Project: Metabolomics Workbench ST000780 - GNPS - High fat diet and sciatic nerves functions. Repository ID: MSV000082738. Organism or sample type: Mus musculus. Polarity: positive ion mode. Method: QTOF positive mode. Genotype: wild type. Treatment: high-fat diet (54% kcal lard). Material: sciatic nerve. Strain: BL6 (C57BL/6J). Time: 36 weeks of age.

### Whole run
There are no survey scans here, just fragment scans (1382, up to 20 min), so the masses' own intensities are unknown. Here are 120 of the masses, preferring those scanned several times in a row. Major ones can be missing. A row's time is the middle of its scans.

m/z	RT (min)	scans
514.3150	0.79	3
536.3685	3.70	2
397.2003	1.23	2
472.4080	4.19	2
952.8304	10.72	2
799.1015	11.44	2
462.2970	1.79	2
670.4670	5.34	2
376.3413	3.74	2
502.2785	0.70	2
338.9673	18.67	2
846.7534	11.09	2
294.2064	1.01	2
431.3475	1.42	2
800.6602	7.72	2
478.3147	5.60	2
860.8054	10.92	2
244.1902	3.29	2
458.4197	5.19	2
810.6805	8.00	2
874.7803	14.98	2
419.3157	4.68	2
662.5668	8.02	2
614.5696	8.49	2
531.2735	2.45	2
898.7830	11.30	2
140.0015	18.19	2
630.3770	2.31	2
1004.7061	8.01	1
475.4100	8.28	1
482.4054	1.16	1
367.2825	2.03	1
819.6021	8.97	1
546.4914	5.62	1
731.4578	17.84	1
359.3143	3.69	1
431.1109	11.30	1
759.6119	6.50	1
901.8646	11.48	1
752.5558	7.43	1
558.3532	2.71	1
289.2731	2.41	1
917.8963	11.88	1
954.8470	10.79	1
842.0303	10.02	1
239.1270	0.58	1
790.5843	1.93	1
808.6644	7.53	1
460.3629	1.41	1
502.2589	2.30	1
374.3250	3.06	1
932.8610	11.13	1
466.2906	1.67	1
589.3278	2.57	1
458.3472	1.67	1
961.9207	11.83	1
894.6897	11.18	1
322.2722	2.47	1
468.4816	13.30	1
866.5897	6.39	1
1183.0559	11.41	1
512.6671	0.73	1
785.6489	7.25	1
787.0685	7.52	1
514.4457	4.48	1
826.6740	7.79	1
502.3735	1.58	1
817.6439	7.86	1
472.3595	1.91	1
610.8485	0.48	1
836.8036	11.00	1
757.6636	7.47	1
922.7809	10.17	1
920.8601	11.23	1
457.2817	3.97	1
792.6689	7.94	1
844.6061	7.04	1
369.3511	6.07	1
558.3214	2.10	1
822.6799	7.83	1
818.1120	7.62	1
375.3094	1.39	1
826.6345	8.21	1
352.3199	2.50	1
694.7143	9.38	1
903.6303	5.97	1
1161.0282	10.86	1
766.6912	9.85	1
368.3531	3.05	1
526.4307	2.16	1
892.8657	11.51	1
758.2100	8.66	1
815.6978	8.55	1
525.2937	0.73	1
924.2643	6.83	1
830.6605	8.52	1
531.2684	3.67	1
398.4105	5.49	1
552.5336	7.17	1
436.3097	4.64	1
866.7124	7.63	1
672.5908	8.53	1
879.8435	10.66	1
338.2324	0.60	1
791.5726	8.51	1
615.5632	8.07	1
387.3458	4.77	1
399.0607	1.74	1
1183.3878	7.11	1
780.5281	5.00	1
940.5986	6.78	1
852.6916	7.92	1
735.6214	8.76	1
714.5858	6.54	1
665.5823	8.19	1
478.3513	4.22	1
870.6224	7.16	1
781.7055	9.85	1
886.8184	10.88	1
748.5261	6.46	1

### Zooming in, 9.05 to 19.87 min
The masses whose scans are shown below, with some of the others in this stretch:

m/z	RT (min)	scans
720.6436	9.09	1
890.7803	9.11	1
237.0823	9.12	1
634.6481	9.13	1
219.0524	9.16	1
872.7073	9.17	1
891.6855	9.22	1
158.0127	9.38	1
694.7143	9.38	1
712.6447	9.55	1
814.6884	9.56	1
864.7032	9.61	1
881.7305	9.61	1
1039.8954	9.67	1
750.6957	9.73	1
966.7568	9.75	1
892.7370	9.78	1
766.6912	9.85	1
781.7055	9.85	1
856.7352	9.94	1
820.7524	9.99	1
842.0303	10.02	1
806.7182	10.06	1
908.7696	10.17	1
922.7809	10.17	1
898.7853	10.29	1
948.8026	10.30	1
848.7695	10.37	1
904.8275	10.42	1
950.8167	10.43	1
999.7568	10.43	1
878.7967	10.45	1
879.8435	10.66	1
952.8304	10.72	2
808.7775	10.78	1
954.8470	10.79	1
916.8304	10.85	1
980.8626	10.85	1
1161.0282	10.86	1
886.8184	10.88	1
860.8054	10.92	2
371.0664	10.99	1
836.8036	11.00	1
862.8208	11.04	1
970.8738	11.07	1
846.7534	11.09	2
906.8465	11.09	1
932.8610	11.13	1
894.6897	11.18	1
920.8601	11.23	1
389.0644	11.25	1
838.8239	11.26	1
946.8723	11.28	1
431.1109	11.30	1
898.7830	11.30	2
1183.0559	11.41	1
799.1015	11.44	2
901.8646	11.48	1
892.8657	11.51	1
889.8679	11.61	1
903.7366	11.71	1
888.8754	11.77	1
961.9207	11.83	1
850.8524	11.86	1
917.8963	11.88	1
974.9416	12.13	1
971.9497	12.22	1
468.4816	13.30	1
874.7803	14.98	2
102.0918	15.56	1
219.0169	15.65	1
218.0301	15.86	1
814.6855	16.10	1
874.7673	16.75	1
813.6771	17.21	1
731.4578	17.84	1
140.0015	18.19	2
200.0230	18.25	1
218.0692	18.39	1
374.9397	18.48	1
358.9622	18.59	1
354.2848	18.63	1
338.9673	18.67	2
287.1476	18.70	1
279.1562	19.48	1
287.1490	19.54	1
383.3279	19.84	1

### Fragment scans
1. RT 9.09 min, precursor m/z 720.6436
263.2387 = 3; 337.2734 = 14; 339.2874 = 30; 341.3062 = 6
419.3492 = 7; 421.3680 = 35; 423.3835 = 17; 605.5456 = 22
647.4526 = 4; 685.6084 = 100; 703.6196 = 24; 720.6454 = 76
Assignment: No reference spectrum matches. No formula scored well. Neutral losses: NH3 to 703.6196, H2O + NH3 to 685.6084.

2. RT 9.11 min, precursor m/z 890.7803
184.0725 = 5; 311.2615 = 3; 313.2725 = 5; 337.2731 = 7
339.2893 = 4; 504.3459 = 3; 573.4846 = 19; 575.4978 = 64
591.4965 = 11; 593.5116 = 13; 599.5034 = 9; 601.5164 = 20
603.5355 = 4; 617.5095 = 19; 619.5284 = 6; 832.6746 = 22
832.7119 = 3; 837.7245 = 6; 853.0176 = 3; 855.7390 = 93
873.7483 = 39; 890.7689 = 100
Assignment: Ion formula C55H104NO7+; adduct and structure open. A better scan would help confirm this.

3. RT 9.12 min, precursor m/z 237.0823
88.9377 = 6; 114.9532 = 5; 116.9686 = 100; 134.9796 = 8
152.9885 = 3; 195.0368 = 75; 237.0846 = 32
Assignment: Reads as inorganic or metal-containing ion.

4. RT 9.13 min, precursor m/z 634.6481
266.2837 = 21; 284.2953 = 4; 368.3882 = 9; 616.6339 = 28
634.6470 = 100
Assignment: Ion formula C42H84NO2+; adduct and structure open.

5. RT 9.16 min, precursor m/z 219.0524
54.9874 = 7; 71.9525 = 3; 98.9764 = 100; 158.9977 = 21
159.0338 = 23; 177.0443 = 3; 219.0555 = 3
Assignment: Reads as metal adduct ion.

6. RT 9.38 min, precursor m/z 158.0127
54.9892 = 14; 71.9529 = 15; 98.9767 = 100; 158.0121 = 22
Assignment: Reads as inorganic or metal-containing ion.

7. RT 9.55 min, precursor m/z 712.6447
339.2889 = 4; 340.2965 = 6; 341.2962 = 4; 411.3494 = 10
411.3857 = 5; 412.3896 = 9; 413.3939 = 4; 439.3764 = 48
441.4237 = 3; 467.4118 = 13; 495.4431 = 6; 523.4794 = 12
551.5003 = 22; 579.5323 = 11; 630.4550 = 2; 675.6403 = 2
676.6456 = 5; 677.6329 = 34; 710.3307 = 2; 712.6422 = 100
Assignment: Assigned ions: 579.5323 C37H71O4+, 495.4431 C31H59O4+, 467.4118 C29H55O4+, 439.3764 C27H51O4+, 411.3857 C26H51O3+, 411.3494 C25H47O4+. Ion formula C43H86NO6+; adduct and structure open.

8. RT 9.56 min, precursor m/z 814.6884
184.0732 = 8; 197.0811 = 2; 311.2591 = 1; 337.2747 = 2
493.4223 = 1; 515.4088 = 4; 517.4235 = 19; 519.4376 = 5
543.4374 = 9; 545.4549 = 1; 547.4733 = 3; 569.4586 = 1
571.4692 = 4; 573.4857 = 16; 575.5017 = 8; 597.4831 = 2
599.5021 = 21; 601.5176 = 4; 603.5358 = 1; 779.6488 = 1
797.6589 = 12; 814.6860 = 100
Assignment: [M+NH4]+ of TG 48:5, C51H88O6 (rule-based lipid annotation). Only the total of carbons and double bonds is known.

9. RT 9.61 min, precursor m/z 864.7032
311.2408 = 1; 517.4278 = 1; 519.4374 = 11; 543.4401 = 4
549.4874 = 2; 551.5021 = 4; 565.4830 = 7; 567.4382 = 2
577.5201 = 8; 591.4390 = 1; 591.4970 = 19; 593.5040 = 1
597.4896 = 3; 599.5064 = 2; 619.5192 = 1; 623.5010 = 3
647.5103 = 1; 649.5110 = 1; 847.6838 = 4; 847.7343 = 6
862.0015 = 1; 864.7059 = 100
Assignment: Tentative composition C55H94NO6+.

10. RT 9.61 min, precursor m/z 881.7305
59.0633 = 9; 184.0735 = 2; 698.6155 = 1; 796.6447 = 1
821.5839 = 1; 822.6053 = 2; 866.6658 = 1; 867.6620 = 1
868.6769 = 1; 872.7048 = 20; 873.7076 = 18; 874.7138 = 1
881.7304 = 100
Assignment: Tentative composition C55H97N2O6+. This ion alone may not settle the call.

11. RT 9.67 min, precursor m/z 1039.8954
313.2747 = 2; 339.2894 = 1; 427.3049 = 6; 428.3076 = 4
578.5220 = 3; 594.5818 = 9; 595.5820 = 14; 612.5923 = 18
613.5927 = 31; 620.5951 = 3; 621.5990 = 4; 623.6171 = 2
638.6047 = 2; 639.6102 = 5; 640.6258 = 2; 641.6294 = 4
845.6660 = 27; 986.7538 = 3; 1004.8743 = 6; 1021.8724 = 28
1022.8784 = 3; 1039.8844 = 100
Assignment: Ion formula C62H120NO10+; adduct and structure open. The selected precursor is its M+1 isotope peak.

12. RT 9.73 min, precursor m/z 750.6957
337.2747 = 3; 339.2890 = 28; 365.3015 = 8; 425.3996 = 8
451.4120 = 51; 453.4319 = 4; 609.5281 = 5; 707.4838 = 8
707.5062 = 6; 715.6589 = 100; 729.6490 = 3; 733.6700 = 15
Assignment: Fragments are those of a diacylglycerol. Mass fits DG 18:1_26:1, C47H88O5, as [M+NH4]+.

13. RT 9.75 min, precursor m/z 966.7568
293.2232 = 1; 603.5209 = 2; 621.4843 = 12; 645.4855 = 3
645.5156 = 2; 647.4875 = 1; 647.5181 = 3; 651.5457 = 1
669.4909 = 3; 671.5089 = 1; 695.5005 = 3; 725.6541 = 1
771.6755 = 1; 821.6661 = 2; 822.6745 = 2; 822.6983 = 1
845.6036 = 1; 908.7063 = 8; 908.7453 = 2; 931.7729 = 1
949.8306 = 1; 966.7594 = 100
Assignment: Fragments: 695.5005 C47H67O4+, 647.5181 C47H67O+, 645.4855 C43H65O4+. Lipid: TG 60:13 (C63H96O6, [M+NH4]+).

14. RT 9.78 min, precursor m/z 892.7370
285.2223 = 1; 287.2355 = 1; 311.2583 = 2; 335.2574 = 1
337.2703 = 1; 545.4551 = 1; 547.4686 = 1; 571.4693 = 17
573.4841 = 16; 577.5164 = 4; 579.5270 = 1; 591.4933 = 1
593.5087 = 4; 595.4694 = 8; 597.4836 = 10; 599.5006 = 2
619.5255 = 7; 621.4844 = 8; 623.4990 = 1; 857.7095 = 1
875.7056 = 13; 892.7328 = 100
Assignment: Formula only (level 4): ion C57H98NO6+; adduct uncertain.

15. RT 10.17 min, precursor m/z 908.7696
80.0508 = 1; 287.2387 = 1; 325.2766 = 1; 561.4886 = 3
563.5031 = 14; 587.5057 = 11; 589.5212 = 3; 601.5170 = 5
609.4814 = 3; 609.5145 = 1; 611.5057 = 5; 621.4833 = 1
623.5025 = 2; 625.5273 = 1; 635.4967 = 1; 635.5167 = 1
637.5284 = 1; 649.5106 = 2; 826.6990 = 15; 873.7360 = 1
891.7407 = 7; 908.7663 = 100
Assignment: Fragment formulas: 891.7407 C58H99O6+, 587.5057 C38H67O4+, 563.5031 C36H67O4+. Lipid: TG 55:7 (C58H98O6, [M+NH4]+).

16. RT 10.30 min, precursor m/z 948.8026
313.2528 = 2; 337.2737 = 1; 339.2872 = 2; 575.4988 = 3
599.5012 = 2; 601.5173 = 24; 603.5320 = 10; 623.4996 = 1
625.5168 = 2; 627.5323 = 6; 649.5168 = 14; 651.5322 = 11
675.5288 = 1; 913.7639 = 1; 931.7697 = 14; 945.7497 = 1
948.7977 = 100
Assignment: Level 3: TG 58:8 | C61H102O6 | [M+NH4]+.

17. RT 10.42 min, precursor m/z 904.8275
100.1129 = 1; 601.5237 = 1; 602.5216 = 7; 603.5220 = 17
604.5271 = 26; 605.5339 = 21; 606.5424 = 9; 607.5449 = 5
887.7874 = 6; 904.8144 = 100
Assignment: Tentative composition C57H110NO6+. A better scan would help confirm this.

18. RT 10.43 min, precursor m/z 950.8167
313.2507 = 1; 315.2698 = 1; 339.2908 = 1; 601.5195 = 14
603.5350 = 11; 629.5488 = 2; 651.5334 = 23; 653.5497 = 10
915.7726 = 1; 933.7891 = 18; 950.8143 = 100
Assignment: Level 3: TG 58:7 | C61H104O6 | [M+NH4]+. Only the total of carbons and double bonds is known.

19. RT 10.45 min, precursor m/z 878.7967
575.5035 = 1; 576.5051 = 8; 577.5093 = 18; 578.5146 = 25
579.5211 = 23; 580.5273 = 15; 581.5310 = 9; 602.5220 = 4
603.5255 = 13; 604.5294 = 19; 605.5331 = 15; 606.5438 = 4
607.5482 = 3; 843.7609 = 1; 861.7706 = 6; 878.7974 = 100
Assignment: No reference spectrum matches. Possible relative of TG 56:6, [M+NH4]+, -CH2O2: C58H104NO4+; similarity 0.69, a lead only. No formula scored well. Neutral losses: NH3 to 861.7706.

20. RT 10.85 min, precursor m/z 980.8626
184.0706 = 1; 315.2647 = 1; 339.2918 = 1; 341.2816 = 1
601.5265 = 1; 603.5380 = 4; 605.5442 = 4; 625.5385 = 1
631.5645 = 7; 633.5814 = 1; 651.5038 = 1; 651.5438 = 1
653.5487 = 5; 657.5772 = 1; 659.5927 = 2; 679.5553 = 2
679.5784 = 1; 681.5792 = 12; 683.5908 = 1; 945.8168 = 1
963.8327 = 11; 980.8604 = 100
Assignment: Ion formula C63H114NO6+; adduct and structure open. Likely class: Glycerolipids.

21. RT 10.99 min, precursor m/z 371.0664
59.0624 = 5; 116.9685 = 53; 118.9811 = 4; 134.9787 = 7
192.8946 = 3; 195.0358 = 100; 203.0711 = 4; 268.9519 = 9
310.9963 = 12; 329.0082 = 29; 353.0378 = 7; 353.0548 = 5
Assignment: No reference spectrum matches. Candidate ion formulas, none certain: C16H14F3N2O3S+ 0.54; C19H13F2N2O2S+ 0.46. Top candidate: [M+H]+ of C16H13F3N2O3S.

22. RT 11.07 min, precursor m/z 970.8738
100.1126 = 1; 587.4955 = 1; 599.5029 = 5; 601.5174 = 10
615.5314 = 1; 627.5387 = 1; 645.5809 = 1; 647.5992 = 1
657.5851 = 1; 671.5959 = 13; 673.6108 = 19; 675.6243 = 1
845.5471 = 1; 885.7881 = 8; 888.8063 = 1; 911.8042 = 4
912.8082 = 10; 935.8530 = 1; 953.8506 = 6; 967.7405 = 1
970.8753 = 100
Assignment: Ion formula C62H116NO6+; adduct and structure open. Likely class: Glycerolipids.

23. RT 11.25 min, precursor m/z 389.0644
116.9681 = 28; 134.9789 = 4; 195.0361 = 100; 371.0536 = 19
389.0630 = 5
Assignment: Possibly a dimer of the ion at 195.0361. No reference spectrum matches. No formula scored well.

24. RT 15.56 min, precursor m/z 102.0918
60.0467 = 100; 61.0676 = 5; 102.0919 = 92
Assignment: Tentative composition C5H12NO+.

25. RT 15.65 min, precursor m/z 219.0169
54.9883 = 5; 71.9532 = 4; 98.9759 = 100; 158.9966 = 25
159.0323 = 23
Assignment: Reads as metal adduct ion.

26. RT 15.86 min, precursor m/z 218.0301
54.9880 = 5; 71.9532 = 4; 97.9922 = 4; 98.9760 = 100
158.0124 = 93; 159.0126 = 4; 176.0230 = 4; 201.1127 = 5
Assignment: Likely calcium adduct ion: CaC6H12NO5+.

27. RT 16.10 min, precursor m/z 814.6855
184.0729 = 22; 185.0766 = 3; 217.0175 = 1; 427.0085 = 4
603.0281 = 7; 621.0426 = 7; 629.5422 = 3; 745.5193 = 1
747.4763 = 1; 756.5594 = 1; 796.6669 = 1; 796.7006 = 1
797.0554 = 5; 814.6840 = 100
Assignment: Ion formula C47H94N2O6P+; adduct and structure open. The selected precursor is its M+1 isotope peak.

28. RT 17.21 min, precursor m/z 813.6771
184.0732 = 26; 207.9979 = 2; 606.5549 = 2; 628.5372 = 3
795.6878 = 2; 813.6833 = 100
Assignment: C47H94N2O6P+; most likely C47H93N2O6P as [M+H]+. No structure assigned. Likely class: Sphingolipids.

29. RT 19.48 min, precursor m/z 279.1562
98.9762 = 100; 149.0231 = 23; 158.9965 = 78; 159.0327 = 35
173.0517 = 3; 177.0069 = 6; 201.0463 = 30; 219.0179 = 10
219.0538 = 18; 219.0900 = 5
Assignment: Likely calcium adduct ion: CaC10H27N2O4+.

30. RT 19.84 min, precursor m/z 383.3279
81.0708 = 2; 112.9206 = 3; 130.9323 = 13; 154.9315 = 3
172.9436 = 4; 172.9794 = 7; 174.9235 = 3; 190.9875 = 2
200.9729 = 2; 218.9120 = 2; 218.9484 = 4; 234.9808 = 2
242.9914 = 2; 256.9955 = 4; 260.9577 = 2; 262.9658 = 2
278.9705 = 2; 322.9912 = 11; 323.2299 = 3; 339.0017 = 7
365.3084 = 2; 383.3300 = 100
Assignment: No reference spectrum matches. No formula scored well. By mass alone: 81.0708 C6H9+.

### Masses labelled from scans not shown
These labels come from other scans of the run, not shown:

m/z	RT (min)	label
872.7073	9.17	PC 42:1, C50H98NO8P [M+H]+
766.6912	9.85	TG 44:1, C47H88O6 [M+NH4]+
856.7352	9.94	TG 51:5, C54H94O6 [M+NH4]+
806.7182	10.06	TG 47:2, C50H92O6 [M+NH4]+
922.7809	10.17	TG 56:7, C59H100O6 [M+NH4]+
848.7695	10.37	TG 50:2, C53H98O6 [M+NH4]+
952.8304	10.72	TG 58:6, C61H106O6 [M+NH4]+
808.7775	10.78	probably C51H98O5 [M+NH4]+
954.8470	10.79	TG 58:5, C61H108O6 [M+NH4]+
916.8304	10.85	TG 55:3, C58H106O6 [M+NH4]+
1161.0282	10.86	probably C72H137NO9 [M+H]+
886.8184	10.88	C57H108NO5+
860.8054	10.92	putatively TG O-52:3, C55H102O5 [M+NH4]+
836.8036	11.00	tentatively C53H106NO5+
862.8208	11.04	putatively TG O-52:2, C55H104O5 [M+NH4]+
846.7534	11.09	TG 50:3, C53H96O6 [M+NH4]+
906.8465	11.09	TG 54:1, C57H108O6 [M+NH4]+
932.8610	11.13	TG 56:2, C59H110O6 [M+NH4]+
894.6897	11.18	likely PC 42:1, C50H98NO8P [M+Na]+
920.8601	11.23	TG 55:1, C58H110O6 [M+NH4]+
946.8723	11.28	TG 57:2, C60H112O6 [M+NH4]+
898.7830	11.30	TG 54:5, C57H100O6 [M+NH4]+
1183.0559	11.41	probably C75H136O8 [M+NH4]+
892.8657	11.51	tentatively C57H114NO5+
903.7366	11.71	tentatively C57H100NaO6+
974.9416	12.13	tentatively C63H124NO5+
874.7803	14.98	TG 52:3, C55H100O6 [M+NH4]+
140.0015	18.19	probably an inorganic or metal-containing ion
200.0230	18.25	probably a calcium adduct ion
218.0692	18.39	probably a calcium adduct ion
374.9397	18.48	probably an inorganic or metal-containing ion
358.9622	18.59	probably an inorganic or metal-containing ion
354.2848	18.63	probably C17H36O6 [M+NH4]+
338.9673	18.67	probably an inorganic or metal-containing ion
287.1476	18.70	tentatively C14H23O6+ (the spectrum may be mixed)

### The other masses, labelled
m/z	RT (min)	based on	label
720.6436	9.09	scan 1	unknown
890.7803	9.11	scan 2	probably C55H104NO7+
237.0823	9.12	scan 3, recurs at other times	probably an inorganic or metal-containing ion (perhaps background, or a peak's tail)
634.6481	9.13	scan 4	C42H84NO2+
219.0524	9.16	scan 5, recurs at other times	probably a metal adduct ion (perhaps background, or a peak's tail)
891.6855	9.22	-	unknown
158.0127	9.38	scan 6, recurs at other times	probably an inorganic or metal-containing ion (perhaps background, or a peak's tail)
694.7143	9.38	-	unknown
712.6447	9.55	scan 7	C43H86NO6+
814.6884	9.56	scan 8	TG 48:5, C51H88O6 [M+NH4]+
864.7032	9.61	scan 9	tentatively C55H94NO6+
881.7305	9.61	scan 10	tentatively C55H97N2O6+
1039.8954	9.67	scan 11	perhaps an isotope peak of C62H120NO10+
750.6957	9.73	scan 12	DG 18:1_26:1, C47H88O5 [M+NH4]+
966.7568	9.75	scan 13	TG 60:13, C63H96O6 [M+NH4]+
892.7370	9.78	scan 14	C57H98NO6+
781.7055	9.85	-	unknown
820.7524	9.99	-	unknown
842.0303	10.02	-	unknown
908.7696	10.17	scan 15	TG 55:7, C58H98O6 [M+NH4]+
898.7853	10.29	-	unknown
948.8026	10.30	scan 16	TG 58:8, C61H102O6 [M+NH4]+
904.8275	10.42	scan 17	tentatively C57H110NO6+
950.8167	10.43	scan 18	TG 58:7, C61H104O6 [M+NH4]+
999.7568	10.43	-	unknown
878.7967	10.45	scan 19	unknown
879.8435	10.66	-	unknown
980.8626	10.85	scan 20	C63H114NO6+
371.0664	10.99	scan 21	unknown
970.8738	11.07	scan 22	C62H116NO6+
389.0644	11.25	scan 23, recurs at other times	unknown (perhaps background, or a peak's tail)
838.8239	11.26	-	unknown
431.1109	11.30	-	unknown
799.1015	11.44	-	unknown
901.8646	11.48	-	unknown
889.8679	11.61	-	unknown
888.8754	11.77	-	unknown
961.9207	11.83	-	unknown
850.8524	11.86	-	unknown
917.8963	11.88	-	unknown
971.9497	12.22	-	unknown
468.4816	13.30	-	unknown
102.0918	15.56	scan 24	tentatively C5H12NO+
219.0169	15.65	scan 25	probably a metal adduct ion
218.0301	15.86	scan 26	probably a calcium adduct ion
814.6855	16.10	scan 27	perhaps an isotope peak of C47H94N2O6P+
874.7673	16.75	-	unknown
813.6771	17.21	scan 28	probably C47H93N2O6P [M+H]+
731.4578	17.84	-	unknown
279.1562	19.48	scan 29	probably a calcium adduct ion
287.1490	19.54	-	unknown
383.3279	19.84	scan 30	unknown